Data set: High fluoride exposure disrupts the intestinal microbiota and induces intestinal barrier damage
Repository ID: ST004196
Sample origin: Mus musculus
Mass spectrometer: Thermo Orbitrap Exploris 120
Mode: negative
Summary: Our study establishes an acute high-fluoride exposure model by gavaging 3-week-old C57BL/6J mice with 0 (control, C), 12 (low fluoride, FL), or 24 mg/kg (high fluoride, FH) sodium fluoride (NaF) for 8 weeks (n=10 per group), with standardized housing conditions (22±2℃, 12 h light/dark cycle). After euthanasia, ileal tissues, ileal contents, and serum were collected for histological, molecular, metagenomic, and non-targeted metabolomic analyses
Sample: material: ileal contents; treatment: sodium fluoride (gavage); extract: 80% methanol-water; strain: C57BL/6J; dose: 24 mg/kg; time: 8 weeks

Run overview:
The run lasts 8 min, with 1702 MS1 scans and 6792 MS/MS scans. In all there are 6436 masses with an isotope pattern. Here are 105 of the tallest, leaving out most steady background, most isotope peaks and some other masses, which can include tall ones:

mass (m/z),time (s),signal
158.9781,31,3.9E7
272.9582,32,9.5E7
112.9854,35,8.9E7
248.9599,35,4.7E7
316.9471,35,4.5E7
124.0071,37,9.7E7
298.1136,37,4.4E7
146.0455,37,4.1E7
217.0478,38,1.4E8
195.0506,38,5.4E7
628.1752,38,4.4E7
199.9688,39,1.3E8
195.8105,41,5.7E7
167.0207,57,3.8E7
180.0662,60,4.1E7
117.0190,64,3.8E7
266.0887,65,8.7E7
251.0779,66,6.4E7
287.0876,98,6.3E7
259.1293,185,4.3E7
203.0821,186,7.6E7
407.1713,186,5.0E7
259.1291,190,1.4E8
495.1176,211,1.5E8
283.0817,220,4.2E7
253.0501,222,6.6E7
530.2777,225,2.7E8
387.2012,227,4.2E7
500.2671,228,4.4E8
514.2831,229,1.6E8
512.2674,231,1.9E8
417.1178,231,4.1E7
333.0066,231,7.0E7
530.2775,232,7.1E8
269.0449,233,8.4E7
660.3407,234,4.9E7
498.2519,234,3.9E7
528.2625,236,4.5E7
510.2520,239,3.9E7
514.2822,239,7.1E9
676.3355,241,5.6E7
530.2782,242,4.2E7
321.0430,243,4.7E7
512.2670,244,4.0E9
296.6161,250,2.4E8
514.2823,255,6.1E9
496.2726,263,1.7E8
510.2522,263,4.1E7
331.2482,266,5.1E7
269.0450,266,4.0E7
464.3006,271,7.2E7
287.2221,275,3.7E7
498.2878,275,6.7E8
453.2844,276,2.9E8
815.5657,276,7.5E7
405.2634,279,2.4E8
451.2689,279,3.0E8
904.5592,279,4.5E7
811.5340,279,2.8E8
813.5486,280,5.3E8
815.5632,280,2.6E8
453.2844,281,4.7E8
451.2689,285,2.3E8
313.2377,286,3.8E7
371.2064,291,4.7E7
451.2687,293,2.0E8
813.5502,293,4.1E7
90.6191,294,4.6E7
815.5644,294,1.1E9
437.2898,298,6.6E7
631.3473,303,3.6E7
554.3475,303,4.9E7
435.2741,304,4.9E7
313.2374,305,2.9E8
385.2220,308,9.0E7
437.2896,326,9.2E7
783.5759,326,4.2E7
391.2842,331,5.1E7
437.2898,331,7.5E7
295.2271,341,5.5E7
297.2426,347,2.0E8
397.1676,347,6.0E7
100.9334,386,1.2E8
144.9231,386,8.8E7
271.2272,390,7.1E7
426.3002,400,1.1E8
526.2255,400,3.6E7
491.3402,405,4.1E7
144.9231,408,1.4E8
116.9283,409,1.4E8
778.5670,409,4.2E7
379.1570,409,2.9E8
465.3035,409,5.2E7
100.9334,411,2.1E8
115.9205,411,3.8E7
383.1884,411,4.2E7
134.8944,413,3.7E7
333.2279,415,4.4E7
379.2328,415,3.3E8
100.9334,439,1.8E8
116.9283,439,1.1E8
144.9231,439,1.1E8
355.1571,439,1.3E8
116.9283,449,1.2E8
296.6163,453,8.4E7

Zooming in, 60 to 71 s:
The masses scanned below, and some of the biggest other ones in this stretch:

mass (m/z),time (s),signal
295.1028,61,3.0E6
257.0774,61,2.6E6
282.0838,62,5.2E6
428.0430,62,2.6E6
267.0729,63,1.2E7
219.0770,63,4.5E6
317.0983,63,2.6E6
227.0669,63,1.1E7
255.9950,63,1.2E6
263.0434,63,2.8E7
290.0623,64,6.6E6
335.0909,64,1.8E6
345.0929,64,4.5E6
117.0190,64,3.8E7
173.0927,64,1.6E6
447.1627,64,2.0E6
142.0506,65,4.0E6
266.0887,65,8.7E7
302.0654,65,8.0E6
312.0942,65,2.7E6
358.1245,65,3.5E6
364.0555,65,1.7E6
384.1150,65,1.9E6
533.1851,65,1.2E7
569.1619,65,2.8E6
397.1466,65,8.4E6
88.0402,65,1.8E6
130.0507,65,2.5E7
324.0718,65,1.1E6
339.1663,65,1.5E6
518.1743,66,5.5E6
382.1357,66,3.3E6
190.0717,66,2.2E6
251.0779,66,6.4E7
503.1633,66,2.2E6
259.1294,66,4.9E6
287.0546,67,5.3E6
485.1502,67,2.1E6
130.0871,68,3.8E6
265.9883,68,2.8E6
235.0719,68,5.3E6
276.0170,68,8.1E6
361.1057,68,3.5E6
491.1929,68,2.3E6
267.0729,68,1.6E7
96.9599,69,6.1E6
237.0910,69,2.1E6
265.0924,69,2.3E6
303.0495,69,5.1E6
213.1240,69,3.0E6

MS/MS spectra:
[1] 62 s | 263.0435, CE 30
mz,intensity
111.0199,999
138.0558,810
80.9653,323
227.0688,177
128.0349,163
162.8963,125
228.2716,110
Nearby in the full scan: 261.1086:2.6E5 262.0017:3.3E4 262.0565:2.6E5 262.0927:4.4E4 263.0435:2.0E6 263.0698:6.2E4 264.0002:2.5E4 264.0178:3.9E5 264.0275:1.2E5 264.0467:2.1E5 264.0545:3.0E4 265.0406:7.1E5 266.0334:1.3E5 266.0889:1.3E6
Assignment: Ion formula C9H12ClN2O5-; adduct and structure open. Confidence 0.99.
Assigned peaks: m/z 111.0199 C4H3N2O2-; m/z 128.0349 C5H6NO3-; m/z 138.0558 C7H8NO2-

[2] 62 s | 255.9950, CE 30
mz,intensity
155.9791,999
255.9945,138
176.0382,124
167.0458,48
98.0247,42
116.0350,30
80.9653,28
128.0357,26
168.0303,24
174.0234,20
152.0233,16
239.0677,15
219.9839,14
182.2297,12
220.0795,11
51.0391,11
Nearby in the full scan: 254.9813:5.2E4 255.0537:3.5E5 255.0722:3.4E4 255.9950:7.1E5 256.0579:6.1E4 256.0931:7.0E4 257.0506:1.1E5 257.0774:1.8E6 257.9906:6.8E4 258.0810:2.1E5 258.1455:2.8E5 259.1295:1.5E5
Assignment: Likely formula C6H11NO6S2 ([M-H]-, ion C6H10NO6S2-). Confidence 1.00. Likely class: Fatty Acyls.
Assigned peaks: m/z 98.0247 C4H4NO2-; m/z 155.9791 C2H6NO3S2-; m/z 176.0382 C6H10NO3S- (loss of SO3); m/z 255.9945 C6H10NO6S2- (precursor)
Candidates for C6H11NO6S2 [M-H]-, with the chance of each: O=C(O)CCC(=O)NCCSS(=O)(=O)O (in silico): 23%; not listed: 77%

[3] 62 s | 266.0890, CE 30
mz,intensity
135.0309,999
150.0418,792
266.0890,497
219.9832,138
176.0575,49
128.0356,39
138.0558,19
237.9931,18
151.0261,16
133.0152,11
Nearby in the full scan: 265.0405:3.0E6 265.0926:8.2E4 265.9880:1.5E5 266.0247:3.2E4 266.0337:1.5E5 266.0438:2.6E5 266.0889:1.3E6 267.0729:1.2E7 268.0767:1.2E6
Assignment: Ion formula C10H12N5O4-; adduct and structure open. Confidence 1.00.
Assigned peaks: m/z 135.0309 C5H3N4O-; m/z 150.0418 C5H4N5O-; m/z 176.0575 C7H6N5O- (loss of C3H6O3); m/z 266.0890 C10H12N5O4- (precursor)

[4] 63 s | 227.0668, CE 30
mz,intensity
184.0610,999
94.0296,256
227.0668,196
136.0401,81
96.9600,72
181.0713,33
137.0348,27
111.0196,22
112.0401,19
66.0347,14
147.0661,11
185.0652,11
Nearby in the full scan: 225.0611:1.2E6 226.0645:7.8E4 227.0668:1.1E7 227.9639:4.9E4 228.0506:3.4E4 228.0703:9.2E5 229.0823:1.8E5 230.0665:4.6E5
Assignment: Appears at about the same time as scan 1, and the two masses fit one molecule, C9H12N2O5, as [M+Cl]- there and [M-H]- here. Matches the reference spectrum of deoxyuridine. Formula C9H12N2O5, ion [M-H]-, structure O=c1nc(O)ccn1C1CC(O)C(CO)O1. Isomers are not excluded. Belongs to Pyrimidine nucleosides.
Assigned peaks: m/z 66.0347 C4H4N-; m/z 94.0296 C5H4NO-; m/z 111.0196 C4H3N2O2- (*n1ccc(O)nc1=O); m/z 112.0401 C5H6NO2-; m/z 136.0401 C7H6NO2- (loss of C2H5NO3); m/z 137.0348 C6H5N2O2- (loss of C3H6O3); m/z 184.0610 C8H10NO4- (loss of HNCO); m/z 227.0668 C9H11N2O5- (precursor)

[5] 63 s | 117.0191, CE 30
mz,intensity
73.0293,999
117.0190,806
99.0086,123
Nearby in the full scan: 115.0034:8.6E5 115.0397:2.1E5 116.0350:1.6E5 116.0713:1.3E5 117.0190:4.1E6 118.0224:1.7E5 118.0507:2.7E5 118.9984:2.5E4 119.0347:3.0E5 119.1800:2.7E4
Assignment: Ion formula C4H5O4-; adduct and structure open. Confidence 1.00.
Assigned peaks: m/z 73.0293 C3H5O2- (loss of CO2); m/z 99.0086 C4H3O3- (loss of H2O); m/z 117.0190 C4H5O4- (precursor)

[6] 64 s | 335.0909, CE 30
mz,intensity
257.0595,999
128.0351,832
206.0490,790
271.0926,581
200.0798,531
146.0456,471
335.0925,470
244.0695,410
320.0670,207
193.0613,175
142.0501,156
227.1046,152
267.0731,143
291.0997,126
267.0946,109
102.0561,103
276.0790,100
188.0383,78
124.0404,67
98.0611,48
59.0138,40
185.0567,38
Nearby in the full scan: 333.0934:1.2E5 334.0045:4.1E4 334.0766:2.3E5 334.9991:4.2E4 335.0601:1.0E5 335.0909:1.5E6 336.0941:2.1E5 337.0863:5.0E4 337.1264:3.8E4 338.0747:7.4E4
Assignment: Likely formula C12H20N2O7S ([M-H]-, ion C12H19N2O7S-). Confidence 1.00.
Assigned peaks: m/z 59.0138 C2H3O2-; m/z 98.0611 C5H8NO-; m/z 102.0561 C4H8NO2-; m/z 124.0404 C6H6NO2-; m/z 128.0351 C5H6NO3-; m/z 142.0501 C6H8NO3-; m/z 146.0456 C5H8NO4-; m/z 188.0383 C7H10NO3S-; m/z 193.0613 C9H9N2O3-; m/z 200.0798 C8H12N2O4-•; m/z 206.0490 C7H12NO4S-; m/z 244.0695 C9H12N2O6-•; m/z 257.0595 C10H13N2O4S- (loss of C2H6O3); m/z 271.0926 C11H15N2O6- (loss of CH4OS); m/z 320.0670 C11H16N2O7S-•; m/z 335.0925 C12H19N2O7S- (precursor)
Candidates for C12H20N2O7S [M-H]-, with the chance of each: CC(=O)NC(CCS(C)=O)C(=O)NC(CCC(=O)O)C(=O)O (in silico): 18%; not listed: 82%

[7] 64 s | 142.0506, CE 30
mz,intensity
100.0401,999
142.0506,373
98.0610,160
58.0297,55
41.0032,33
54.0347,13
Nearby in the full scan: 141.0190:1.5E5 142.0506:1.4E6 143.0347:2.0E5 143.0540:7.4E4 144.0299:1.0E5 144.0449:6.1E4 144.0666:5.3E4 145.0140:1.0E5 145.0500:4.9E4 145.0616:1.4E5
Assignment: Ion formula C6H8NO3-; adduct and structure open. Confidence 1.00. Likely class: Carboxylic acids and derivatives.
Assigned peaks: m/z 58.0297 C2H4NO- (loss of C4H4O2); m/z 98.0610 C5H8NO- (loss of CO2); m/z 100.0401 C4H6NO2- (loss of C2H2O); m/z 142.0506 C6H8NO3- (precursor)

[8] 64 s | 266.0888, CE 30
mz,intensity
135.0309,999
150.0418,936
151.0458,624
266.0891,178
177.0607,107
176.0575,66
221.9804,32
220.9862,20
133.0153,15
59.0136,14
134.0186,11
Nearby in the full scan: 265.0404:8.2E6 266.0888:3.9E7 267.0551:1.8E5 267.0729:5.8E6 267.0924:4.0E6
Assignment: Likely formula C10H13N5O4 ([M-H]-, ion C10H12N5O4-). Confidence 1.00. Likely class: Purine nucleosides.
Assigned peaks: m/z 135.0309 C5H3N4O-; m/z 150.0418 C5H4N5O-; m/z 176.0575 C7H6N5O- (loss of C3H6O3); m/z 266.0891 C10H12N5O4- (precursor)

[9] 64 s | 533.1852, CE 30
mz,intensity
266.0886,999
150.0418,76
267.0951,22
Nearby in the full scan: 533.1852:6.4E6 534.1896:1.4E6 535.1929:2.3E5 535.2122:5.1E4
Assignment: Elutes with scan 8, and the two masses fit one molecule, C10H13N5O4, as [M-H]- there and [2M-H]- here. The ion is then C20H25N10O8-.
Assigned peaks: m/z 150.0418 C5H4N5O-

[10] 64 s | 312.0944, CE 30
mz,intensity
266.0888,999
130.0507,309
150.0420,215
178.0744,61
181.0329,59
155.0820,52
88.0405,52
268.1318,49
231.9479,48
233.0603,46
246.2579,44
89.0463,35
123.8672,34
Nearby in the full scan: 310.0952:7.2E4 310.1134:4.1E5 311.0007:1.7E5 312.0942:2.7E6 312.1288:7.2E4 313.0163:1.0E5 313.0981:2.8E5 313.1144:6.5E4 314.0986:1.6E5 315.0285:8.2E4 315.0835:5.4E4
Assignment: Comes out with scan 8, and the two masses fit one molecule, C10H13N5O4, as [M-H]- there and [M+HCOO]- here. The ion is then C11H14N5O6-.
Assigned peaks: m/z 88.0405 C3H6NO2-; m/z 130.0507 C5H8NO3-; m/z 150.0420 C5H4N5O-; m/z 155.0820 C7H11N2O2-; m/z 266.0888 C10H12N5O4- (loss of CH2O2)

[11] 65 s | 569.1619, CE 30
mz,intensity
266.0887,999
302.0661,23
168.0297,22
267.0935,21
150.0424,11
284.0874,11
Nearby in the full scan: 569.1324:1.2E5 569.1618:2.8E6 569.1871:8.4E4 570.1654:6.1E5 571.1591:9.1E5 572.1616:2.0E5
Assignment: Ion formula C20H26ClN10O8-; adduct and structure open. Another ion of the same compound would help confirm this. Confidence 0.96.

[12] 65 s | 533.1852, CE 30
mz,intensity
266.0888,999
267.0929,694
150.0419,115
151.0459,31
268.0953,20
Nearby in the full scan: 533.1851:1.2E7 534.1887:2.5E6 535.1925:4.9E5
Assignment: Elutes with scan 8, and the two masses fit one molecule, C10H13N5O4, as [M-H]- there and [2M-H]- here. So this ion is probably C20H25N10O8-.
Assigned peaks: m/z 150.0419 C5H4N5O-; m/z 266.0888 C10H12N5O4-

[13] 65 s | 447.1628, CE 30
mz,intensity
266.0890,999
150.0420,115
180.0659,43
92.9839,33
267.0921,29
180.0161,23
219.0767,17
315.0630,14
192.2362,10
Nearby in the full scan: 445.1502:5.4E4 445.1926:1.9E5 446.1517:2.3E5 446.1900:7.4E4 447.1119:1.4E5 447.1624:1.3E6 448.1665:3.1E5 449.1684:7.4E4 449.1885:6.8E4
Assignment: No annotation.

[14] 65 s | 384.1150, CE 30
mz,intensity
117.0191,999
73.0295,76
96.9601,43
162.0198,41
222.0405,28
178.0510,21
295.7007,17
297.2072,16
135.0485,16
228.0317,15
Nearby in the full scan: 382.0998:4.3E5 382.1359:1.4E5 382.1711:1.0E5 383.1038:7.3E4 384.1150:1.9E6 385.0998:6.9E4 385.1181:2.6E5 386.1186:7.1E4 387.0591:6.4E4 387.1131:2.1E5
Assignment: Formula candidates: C13H22NO12- 0.15; C14H26NO7S2- 0.11.

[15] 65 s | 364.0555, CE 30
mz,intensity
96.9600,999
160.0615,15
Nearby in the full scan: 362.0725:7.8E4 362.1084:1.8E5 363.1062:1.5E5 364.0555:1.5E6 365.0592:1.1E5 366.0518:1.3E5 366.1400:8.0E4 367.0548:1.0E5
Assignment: Likely inorganic or metal-containing ion. This scan alone may not settle the call. Confidence 0.78.

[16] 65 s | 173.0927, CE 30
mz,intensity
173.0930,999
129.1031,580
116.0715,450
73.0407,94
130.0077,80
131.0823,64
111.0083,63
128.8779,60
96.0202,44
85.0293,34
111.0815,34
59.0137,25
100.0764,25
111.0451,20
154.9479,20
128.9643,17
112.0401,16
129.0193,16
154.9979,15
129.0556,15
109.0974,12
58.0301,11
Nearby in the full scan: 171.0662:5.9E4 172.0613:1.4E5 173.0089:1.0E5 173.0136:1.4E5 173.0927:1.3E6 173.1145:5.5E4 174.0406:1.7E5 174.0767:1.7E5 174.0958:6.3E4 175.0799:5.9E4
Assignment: Ion formula C7H13N2O3-; adduct and structure open. Confidence 1.00. Likely class: Carboxylic acids and derivatives. May be an in-source fragment.
Assigned peaks: m/z 59.0137 C2H3O2-; m/z 73.0407 C2H5N2O-; m/z 85.0293 C4H5O2- (loss of C3H8N2O); m/z 100.0764 C5H10NO- (loss of C2H3NO2); m/z 116.0715 C5H10NO2- (loss of C2H3NO); m/z 129.1031 C6H13N2O- (loss of CO2); m/z 131.0823 C5H11N2O2- (loss of C2H2O); m/z 173.0930 C7H13N2O3- (precursor)

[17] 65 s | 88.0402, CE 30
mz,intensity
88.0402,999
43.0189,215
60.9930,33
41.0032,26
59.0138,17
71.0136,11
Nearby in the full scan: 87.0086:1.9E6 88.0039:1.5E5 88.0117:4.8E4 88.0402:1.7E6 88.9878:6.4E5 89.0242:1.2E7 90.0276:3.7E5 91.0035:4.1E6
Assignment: Ion formula C3H6NO2-; adduct and structure open. Confidence 1.00.
Assigned peaks: m/z 41.0032 C2HO- (loss of CH5NO); m/z 43.0189 C2H3O- (loss of CH3NO); m/z 59.0138 C2H3O2- (loss of CH3N); m/z 71.0136 C3H3O2- (loss of NH3); m/z 88.0402 C3H6NO2- (precursor)

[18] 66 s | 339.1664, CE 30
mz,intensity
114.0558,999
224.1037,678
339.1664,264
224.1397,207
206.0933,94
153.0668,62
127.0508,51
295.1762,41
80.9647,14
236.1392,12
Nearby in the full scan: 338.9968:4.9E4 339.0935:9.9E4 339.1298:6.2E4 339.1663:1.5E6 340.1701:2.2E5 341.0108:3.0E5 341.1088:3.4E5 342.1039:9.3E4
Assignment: Ion formula C15H23N4O5-; adduct and structure open. Confidence 1.00. Likely class: Polypeptides.
Assigned peaks: m/z 114.0558 C5H8NO2-; m/z 127.0508 C5H7N2O2-; m/z 153.0668 C7H9N2O2-; m/z 206.0933 C10H12N3O2-; m/z 224.1037 C10H14N3O3-; m/z 224.1397 C11H18N3O2-; m/z 295.1762 C14H23N4O3- (loss of CO2); m/z 339.1664 C15H23N4O5- (precursor)

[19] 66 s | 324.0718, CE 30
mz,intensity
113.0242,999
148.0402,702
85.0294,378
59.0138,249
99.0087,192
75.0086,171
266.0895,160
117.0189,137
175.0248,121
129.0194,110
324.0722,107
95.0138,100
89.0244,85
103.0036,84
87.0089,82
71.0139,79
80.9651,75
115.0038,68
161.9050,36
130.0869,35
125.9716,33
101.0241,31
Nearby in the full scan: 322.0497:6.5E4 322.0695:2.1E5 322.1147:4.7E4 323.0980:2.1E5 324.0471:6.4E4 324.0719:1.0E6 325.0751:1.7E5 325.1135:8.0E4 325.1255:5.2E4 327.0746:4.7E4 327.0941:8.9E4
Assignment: Likely formula C14H15NO8 ([M-H]-, ion C14H14NO8-). Confidence 0.98. Likely class: Organooxygen compounds.
Assigned peaks: m/z 59.0138 C2H3O2-; m/z 71.0139 C3H3O2-; m/z 75.0086 C2H3O3-; m/z 85.0294 C4H5O2-; m/z 87.0089 C3H3O3-; m/z 89.0244 C3H5O3-; m/z 95.0138 C5H3O2-; m/z 99.0087 C4H3O3-; m/z 103.0036 C3H3O4-; m/z 113.0242 C5H5O3-; m/z 115.0038 C4H3O4-; m/z 117.0189 C4H5O4-; m/z 129.0194 C5H5O4-; m/z 148.0402 C8H6NO2-; m/z 175.0248 C6H7O6-; m/z 324.0722 C14H14NO8- (precursor)

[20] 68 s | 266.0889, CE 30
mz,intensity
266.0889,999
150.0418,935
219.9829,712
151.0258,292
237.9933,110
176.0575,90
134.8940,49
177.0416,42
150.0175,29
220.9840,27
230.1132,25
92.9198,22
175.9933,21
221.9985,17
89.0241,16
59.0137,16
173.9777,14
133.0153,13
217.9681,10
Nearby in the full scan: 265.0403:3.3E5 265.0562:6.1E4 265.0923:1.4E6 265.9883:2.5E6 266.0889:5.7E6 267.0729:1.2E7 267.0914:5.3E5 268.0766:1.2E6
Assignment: Tentatively 2'-Deoxyguanosine, N=c1nc(O)c2ncn(C3CC(O)C(CO)O3)c2[nH]1 (C10H13N5O4, [M-H]-). Confidence 0.65. Likely class: Purine nucleosides.
Assigned peaks: m/z 150.0418 C5H4N5O-; m/z 151.0258 C5H3N4O2-; m/z 176.0575 C7H6N5O- (loss of C3H6O3); m/z 177.0416 C7H5N4O2- (loss of C3H7NO2); m/z 266.0889 C10H12N5O4- (precursor)
Candidates for C10H13N5O4 [M-H]-, with the chance of each: 2'-Deoxyguanosine, N=c1nc(O)c2ncn(C3CC(O)C(CO)O3)c2[nH]1: 65%; O=c1[nH]c(NC2CC(O)C(CO)O2)nc2nc[nH]c12: 6%; not listed: 29%

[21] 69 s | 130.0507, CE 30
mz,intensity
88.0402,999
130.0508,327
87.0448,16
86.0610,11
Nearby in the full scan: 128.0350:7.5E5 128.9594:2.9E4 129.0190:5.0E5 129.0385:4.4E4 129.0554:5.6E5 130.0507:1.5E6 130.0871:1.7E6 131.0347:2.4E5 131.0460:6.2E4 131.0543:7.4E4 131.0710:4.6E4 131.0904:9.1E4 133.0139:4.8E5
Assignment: Likely formula C5H9NO3 ([M-H]-, ion C5H8NO3-). Confidence 0.87. Likely class: Carboxylic acids and derivatives. The spectrum may be mixed.
Assigned peaks: m/z 88.0402 C3H6NO2- (loss of C2H2O); m/z 130.0508 C5H8NO3- (precursor)
Candidates for C5H9NO3 [M-H]-, with the chance of each: N-acetylalanine, CC(=O)NC(C)C(=O)O: 41%; 2-(1-hydroxyethenylamino)propanoic acid, C=C(O)NC(C)C(=O)O: 11%; N-Acetyl-beta-alanine, CC(=O)NCCC(=O)O: 10%; not listed: 38%

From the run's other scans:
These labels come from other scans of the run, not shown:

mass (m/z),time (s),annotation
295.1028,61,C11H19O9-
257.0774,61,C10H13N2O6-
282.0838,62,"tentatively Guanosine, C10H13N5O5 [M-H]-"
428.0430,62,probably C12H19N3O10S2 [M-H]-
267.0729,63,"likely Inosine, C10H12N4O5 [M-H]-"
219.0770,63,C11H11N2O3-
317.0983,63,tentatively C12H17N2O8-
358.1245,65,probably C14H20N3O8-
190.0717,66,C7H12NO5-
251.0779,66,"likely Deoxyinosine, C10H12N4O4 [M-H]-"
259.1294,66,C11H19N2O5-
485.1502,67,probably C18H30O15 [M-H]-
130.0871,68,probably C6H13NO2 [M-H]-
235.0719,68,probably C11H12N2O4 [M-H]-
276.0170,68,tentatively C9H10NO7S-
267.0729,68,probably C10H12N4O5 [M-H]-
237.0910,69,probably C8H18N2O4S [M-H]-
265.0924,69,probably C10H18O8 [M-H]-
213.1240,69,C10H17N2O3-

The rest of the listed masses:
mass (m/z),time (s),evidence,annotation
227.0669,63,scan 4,"putatively deoxyuridine, C9H12N2O5 [M-H]-"
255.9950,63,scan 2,probably C6H11NO6S2 [M-H]-
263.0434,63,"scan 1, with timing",probably [M+Cl]- of the molecule that gives 227.0669 (putatively deoxyuridine)
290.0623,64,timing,probably [M+NO3]- of the molecule that gives 227.0669 (putatively deoxyuridine)
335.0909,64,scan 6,probably C12H20N2O7S [M-H]-
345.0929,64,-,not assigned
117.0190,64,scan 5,C4H5O4-
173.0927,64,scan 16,C7H13N2O3-
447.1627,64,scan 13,not assigned
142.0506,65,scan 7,C6H8NO3-
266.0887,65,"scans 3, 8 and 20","tentatively 2'-Deoxyguanosine, C10H13N5O4 [M-H]-"
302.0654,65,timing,probably [M+Cl]- of the molecule that gives 266.0887 (tentatively 2'-Deoxyguanosine)
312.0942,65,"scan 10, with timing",probably [M+HCOO]- of the molecule that gives 266.0887 (tentatively 2'-Deoxyguanosine)
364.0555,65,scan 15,probably an inorganic or metal-containing ion
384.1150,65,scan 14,not assigned
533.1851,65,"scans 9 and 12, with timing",probably [2M-H]- of the molecule that gives 266.0887 (tentatively 2'-Deoxyguanosine)
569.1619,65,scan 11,probably C20H26ClN10O8-
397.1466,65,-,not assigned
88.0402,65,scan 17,C3H6NO2-
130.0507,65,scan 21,probably C5H9NO3 [M-H]- (the spectrum may be mixed)
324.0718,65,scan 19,probably C14H15NO8 [M-H]-
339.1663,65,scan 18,C15H23N4O5-
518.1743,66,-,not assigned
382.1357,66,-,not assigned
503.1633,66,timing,probably [2M-H]- of the molecule that gives 251.0779 (likely Deoxyinosine)
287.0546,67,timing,probably [M+Cl]- of the molecule that gives 251.0779 (likely Deoxyinosine)
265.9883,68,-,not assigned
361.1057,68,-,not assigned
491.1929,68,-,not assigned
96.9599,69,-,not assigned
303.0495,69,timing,probably [M+Cl]- of the molecule that gives 267.0729 (C10H12N4O5)

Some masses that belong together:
- At 63 s, 3 masses probably come from one molecule, putatively deoxyuridine (C9H12N2O5): 227.0669 [M-H]-, 263.0434 [M+Cl]- and 290.0623 [M+NO3]-.
- At 65 s, 4 masses probably come from one molecule, tentatively 2'-Deoxyguanosine (C10H13N5O4): 266.0887 [M-H]-, 312.0942 [M+HCOO]-, 302.0654 [M+Cl]- and 533.1851 [2M-H]-.
- At 66 s, 3 masses probably come from one molecule, likely Deoxyinosine (C10H12N4O4): 251.0779 [M-H]-, 287.0546 [M+Cl]- and 503.1633 [2M-H]-.
- At 68 s, 2 masses probably come from one molecule, C10H12N4O5: 267.0729 [M-H]- and 303.0495 [M+Cl]-.